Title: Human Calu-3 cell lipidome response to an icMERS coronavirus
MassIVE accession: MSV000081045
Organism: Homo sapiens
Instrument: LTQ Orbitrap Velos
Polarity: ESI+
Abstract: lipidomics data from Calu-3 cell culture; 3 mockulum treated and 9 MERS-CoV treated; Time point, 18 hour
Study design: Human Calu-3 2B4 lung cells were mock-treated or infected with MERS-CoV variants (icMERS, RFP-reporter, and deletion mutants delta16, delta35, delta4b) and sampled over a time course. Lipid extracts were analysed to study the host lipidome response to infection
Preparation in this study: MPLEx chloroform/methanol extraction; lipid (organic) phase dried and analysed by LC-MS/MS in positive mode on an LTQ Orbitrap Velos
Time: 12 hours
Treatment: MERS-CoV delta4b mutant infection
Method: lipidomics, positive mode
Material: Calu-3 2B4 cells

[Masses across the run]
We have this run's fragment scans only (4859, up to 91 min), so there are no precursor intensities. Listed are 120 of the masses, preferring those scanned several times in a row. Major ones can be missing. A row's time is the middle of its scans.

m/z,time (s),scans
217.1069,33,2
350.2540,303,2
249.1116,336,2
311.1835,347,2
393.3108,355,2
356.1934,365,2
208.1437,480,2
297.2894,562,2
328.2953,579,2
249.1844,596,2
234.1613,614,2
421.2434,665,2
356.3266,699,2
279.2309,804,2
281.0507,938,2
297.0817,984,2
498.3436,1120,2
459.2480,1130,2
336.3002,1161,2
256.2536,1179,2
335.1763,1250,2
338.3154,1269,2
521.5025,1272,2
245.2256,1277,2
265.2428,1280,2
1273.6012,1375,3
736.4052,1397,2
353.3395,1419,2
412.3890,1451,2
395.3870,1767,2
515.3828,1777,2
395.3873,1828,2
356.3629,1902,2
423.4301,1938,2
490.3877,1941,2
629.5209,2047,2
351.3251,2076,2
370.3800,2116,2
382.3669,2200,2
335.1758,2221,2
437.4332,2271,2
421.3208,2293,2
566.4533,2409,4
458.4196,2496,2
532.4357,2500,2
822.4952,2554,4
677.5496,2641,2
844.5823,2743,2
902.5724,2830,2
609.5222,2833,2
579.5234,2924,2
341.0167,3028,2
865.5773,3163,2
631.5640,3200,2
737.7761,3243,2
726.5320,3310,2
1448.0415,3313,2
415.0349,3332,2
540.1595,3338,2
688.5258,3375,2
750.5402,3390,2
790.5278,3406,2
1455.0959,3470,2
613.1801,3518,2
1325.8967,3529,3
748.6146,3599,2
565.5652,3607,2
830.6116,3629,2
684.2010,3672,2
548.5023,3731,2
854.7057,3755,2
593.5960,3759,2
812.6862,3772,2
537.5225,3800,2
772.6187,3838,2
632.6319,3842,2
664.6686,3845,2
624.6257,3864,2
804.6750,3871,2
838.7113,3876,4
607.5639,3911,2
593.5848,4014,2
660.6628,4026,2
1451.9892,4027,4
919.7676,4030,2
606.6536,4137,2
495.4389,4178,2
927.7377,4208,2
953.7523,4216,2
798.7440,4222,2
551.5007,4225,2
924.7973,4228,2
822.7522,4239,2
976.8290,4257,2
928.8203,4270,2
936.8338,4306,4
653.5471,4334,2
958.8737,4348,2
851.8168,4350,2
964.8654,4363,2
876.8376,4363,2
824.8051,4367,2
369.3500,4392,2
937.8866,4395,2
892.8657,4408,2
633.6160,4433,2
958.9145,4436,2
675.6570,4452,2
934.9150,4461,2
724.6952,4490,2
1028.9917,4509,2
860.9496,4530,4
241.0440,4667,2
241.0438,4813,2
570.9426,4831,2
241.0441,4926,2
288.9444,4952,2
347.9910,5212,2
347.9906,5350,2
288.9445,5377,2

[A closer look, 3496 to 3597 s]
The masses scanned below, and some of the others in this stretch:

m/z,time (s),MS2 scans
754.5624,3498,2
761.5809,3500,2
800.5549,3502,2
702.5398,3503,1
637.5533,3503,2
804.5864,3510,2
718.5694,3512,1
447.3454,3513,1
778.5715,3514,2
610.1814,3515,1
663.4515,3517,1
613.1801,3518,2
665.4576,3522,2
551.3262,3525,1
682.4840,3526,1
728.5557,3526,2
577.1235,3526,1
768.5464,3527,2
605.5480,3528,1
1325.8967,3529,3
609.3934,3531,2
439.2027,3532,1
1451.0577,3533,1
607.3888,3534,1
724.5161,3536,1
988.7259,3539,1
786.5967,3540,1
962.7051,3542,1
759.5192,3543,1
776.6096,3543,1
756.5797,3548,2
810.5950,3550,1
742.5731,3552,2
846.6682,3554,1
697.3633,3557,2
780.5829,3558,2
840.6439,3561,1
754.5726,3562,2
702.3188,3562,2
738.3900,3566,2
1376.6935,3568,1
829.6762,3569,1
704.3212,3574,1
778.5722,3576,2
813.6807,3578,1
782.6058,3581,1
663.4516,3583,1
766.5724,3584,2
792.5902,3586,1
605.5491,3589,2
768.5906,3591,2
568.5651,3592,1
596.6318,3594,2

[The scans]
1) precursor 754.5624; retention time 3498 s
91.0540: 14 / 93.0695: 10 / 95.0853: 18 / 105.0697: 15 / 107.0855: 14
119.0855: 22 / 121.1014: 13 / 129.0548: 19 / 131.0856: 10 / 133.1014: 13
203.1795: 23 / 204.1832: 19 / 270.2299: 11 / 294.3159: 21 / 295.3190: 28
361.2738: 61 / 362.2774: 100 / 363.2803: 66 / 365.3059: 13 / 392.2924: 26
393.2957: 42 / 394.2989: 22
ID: By mass alone: 133.1014 C10H13+, 131.0856 C10H11+, 129.0548 C6H9O3+, 121.1014 C9H13+, 119.0855 C9H11+, 107.0855 C8H11+, 105.0697 C8H9+, 95.0853 C7H11+, 93.0695 C7H9+, 91.0540 C7H7+.

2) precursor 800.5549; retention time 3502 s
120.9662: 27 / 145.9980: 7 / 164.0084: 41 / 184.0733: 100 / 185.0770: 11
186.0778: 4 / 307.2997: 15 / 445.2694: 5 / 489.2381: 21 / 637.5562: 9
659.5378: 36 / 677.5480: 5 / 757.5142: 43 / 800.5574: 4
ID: Ion formula probably C45H80NNaO7P+. Estimated probability 0.74.
Fragment ions:
- 800.5574 precursor
- 757.5142 C43H75NaO7P+
- 489.2381 C25H39NaO6P+
- 445.2694 C21H43NaO6P+
- 307.2997 C21H39O+
- 164.0084 C2H8NNaO4P+
- 145.9980 C2H6NNaO3P+

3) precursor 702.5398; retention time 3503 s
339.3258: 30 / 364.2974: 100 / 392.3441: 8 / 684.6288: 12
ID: C39H77NO7P+; most likely C39H76NO7P as [M+H]+. No structure assigned. A better scan would help confirm this. Estimated probability 0.88.
Fragment ions:
- 364.2974 C19H43NO3P+
- 339.3258 C22H43O2+

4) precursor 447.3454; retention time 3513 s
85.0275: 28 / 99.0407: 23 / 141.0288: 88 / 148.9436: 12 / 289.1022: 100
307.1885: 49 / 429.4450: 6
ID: Ion formula probably C28H47O4+. A better scan would help confirm this. Some main peaks are unassigned, so the spectrum may be mixed.

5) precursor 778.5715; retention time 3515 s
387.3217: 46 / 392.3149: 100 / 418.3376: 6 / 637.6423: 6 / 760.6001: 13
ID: Ion formula C45H81NO7P+; adduct and structure open. A better scan would help confirm this. Estimated probability 0.98.
Fragment ions:
- 392.3149 C24H42NO3+

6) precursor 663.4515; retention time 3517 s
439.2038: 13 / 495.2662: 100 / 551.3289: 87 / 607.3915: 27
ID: [M+H]+ of C42H63O4P; probably Tris(2,4-di-tert-butylphenyl)phosphate, CC(C)(C)c1ccc(OP(=O)(Oc2ccc(C(C)(C)C)cc2C(C)(C)C)Oc2ccc(C(C)(C)C)cc2C(C)(C)C)c(C(C)(C)C)c1 or a near isomer. Estimated probability 0.75.
Fragment ions:
- 607.3915 C38H56O4P+
- 551.3289 C34H48O4P+
- 495.2662 C30H40O4P+
- 439.2038 C26H32O4P+
Possible structures for C42H63O4P [M+H]+ (probability):
- Tris(2,4-di-tert-butylphenyl)phosphate, CC(C)(C)c1ccc(OP(=O)(Oc2ccc(C(C)(C)C)cc2C(C)(C)C)Oc2ccc(C(C)(C)C)cc2C(C)(C)C)c(C(C)(C)C)c1 0.40
- tris(3,5-ditert-butylphenyl) phosphate, CC(C)(C)c1cc(OP(=O)(Oc2cc(C(C)(C)C)cc(C(C)(C)C)c2)Oc2cc(C(C)(C)C)cc(C(C)(C)C)c2)cc(C(C)(C)C)c1 0.04
- not listed 0.56

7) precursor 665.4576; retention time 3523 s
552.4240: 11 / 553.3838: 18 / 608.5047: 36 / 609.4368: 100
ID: Ion formula probably C42H64O4P+. What was isolated is the M+2 isotope of that ion.

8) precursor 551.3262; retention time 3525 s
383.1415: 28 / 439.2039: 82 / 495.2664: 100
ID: [M+H]+ of C34H47O4P; best candidate, uncertain: bis(2,4-ditert-butylphenyl) phenyl phosphate, CC(C)(C)c1ccc(OP(=O)(Oc2ccccc2)Oc2ccc(C(C)(C)C)cc2C(C)(C)C)c(C(C)(C)C)c1. Estimated probability 0.55.
Fragment ions:
- 495.2664 C30H40O4P+
- 439.2039 C26H32O4P+
- 383.1415 C22H24O4P+
Possible structures for C34H47O4P [M+H]+ (probability):
- bis(2,4-ditert-butylphenyl) phenyl phosphate, CC(C)(C)c1ccc(OP(=O)(Oc2ccccc2)Oc2ccc(C(C)(C)C)cc2C(C)(C)C)c(C(C)(C)C)c1 0.55
- not listed 0.45

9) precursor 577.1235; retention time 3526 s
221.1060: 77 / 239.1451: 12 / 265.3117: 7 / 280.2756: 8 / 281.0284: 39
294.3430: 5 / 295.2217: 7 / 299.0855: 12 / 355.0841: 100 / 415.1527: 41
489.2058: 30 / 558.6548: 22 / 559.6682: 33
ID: Likely siloxane background ion. A better scan would help confirm this. Estimated probability 0.93.

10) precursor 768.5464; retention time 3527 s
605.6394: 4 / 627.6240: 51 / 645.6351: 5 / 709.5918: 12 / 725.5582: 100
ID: Ion formula C41H80NNaO8P+; adduct and structure open. A better scan would help confirm this. Some main peaks are unassigned, so the spectrum may be mixed.

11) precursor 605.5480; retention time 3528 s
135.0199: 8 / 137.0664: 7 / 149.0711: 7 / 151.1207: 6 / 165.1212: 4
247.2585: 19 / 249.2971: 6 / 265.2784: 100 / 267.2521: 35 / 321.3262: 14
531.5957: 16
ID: Ion formula C39H73O4+; adduct and structure open. A better scan would help confirm this. Some main peaks are unassigned, so the spectrum may be mixed.

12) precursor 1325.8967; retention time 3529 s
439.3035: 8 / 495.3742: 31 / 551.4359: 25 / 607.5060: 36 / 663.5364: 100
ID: Ion formula probably C84H127O8P2+. Another ion of the same compound would help confirm this. Some main peaks are unassigned, so the spectrum may be mixed.

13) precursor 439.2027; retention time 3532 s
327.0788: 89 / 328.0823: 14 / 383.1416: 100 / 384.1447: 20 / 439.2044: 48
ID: C26H32O4P+; most likely C26H31O4P as [M+H]+. No structure assigned. Estimated probability 0.78.
Fragment ions:
- 439.2044 precursor
- 383.1416 C22H24O4P+
- 327.0788 C18H16O4P+

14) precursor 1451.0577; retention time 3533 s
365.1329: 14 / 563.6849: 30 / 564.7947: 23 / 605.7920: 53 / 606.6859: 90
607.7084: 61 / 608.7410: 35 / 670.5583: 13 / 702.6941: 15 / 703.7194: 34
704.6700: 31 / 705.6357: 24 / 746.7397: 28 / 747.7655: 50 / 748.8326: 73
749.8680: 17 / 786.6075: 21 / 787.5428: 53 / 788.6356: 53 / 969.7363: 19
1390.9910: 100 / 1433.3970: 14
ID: Ion formula probably C79H154NO17P2+. A better scan would help confirm this. Some main peaks are unassigned, so the spectrum may be mixed.

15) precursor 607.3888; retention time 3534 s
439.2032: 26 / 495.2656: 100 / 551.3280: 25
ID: C38H56O4P+; most likely C38H55O4P as [M+H]+. No structure assigned. Estimated probability 0.88.
Fragment ions:
- 551.3280 C34H48O4P+
- 495.2656 C30H40O4P+
- 439.2032 C26H32O4P+
Possible structures for C38H55O4P [M+H]+ (probability):
- CC(C)(C)c1ccc(OP(=O)(Oc2ccc(C(C)(C)C)cc2C(C)(C)C)Oc2ccc(C(C)(C)C)cc2C(C)(C)C)cc1 (in silico) 0.16
- (2-tert-butylphenyl) bis(2,4-ditert-butylphenyl) phosphate, CC(C)(C)c1ccc(OP(=O)(Oc2ccccc2C(C)(C)C)Oc2ccc(C(C)(C)C)cc2C(C)(C)C)c(C(C)(C)C)c1 0.04
- not listed 0.80

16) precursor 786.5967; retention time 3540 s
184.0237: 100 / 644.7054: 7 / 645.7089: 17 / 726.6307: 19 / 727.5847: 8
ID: Ion formula probably C44H85NO8P+. A better scan would help confirm this. Estimated probability 0.70.
Fragment ions:
- 184.0237 C7H6NO5+

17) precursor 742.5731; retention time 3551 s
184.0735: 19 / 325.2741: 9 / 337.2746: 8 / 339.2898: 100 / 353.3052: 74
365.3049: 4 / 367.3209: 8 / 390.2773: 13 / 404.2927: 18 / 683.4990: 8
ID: Ion formula probably C42H81NO7P+.
Fragment ions:
- 683.4990 C39H72O7P+
- 404.2927 C21H43NO4P+
- 390.2773 C20H41NO4P+
- 367.3209 C23H43O3+
- 365.3049 C23H41O3+
- 353.3052 C22H41O3+
- 339.2898 C21H39O3+
- 337.2746 C21H37O3+
- 325.2741 C20H37O3+
- 184.0735 C5H15NO4P+

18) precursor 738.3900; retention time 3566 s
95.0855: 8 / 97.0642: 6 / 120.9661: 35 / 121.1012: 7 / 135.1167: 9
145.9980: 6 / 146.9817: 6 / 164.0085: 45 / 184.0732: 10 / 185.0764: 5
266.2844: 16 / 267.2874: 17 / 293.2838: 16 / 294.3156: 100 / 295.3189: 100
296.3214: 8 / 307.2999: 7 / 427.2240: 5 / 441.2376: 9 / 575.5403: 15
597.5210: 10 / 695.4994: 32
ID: By mass alone: 135.1167 C10H15+, 121.1012 C9H13+, 95.0855 C7H11+.

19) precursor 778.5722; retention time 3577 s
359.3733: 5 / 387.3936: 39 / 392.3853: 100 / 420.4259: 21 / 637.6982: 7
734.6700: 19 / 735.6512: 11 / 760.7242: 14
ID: Ion formula probably C45H81NO7P+. Some main peaks are unassigned, so the spectrum may be mixed.

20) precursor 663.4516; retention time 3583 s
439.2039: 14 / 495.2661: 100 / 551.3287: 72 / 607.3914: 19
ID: [M+H]+ of C42H63O4P; probably Tris(2,4-di-tert-butylphenyl)phosphate, CC(C)(C)c1ccc(OP(=O)(Oc2ccc(C(C)(C)C)cc2C(C)(C)C)Oc2ccc(C(C)(C)C)cc2C(C)(C)C)c(C(C)(C)C)c1 or a near isomer. Estimated probability 0.75.
Fragment ions:
- 607.3914 C38H56O4P+
- 551.3287 C34H48O4P+
- 495.2661 C30H40O4P+
- 439.2039 C26H32O4P+
Possible structures for C42H63O4P [M+H]+ (probability):
- Tris(2,4-di-tert-butylphenyl)phosphate, CC(C)(C)c1ccc(OP(=O)(Oc2ccc(C(C)(C)C)cc2C(C)(C)C)Oc2ccc(C(C)(C)C)cc2C(C)(C)C)c(C(C)(C)C)c1 0.40
- tris(3,5-ditert-butylphenyl) phosphate, CC(C)(C)c1cc(OP(=O)(Oc2cc(C(C)(C)C)cc(C(C)(C)C)c2)Oc2cc(C(C)(C)C)cc(C(C)(C)C)c2)cc(C(C)(C)C)c1 0.04
- not listed 0.56

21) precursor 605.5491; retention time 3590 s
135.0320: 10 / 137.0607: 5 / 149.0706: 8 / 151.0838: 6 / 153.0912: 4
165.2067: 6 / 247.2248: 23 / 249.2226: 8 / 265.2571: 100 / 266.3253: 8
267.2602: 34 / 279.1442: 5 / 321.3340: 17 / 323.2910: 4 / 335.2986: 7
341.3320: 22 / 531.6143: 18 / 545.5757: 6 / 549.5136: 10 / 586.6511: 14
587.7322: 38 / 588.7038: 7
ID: Ion formula probably C39H73O4+. Some main peaks are unassigned, so the spectrum may be mixed.

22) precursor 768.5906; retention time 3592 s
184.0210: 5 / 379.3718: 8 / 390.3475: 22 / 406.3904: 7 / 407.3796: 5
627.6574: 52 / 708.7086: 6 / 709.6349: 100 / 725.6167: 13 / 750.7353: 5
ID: Ion formula probably C44H83NO7P+. A better scan would help confirm this. Some main peaks are unassigned, so the spectrum may be mixed.

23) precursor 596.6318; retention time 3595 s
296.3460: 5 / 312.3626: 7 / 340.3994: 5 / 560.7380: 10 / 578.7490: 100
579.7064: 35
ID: Ion formula probably C39H82NO2+. A better scan would help confirm this.

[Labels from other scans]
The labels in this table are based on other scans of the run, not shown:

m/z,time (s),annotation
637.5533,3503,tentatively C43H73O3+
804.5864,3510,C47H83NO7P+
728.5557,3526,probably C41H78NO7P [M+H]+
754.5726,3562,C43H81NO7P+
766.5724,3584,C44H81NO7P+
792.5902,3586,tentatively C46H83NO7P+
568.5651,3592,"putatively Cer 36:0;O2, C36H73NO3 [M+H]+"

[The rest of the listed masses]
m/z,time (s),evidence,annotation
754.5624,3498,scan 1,no label
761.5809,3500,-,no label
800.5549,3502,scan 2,tentatively C45H80NNaO7P+
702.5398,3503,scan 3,probably C39H76NO7P [M+H]+
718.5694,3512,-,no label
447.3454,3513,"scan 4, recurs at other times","tentatively C28H47O4+ (the spectrum may be mixed) (perhaps background, or a peak's tail)"
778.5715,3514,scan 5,probably C45H81NO7P+
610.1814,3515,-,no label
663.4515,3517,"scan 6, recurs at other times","likely Tris(2,4-di-tert-butylphenyl)phosphate or an isomer, C42H63O4P [M+H]+, usually a lab contaminant (perhaps background, or a peak's tail)"
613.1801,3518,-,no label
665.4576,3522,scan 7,perhaps an isotope peak of C42H64O4P+
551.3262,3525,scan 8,"tentatively bis(2,4-ditert-butylphenyl) phenyl phosphate, C34H47O4P [M+H]+, usually a lab contaminant"
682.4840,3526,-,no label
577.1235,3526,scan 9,probably a siloxane background ion
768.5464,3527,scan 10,probably C41H80NNaO8P+ (the spectrum may be mixed)
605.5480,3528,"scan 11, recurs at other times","probably C39H73O4+ (the spectrum may be mixed) (perhaps background, or a peak's tail)"
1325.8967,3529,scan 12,tentatively C84H127O8P2+ (the spectrum may be mixed)
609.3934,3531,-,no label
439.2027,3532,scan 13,probably C26H31O4P [M+H]+
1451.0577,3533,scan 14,tentatively C79H154NO17P2+ (the spectrum may be mixed)
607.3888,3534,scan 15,probably C38H55O4P [M+H]+
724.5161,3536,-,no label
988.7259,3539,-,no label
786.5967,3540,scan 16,tentatively C44H85NO8P+
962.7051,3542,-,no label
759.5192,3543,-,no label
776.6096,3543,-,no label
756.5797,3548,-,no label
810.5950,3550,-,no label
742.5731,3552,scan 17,tentatively C42H81NO7P+
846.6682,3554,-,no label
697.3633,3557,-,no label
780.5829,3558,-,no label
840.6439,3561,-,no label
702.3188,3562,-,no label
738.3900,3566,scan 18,no label
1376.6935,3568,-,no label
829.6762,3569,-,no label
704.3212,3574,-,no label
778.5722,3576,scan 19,tentatively C45H81NO7P+ (the spectrum may be mixed)
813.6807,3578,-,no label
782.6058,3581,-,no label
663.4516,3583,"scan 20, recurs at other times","likely Tris(2,4-di-tert-butylphenyl)phosphate or an isomer, C42H63O4P [M+H]+, usually a lab contaminant (perhaps background, or a peak's tail)"
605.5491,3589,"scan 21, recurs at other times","tentatively C39H73O4+ (the spectrum may be mixed) (perhaps background, or a peak's tail)"
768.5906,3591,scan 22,tentatively C44H83NO7P+ (the spectrum may be mixed)
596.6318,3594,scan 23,tentatively C39H82NO2+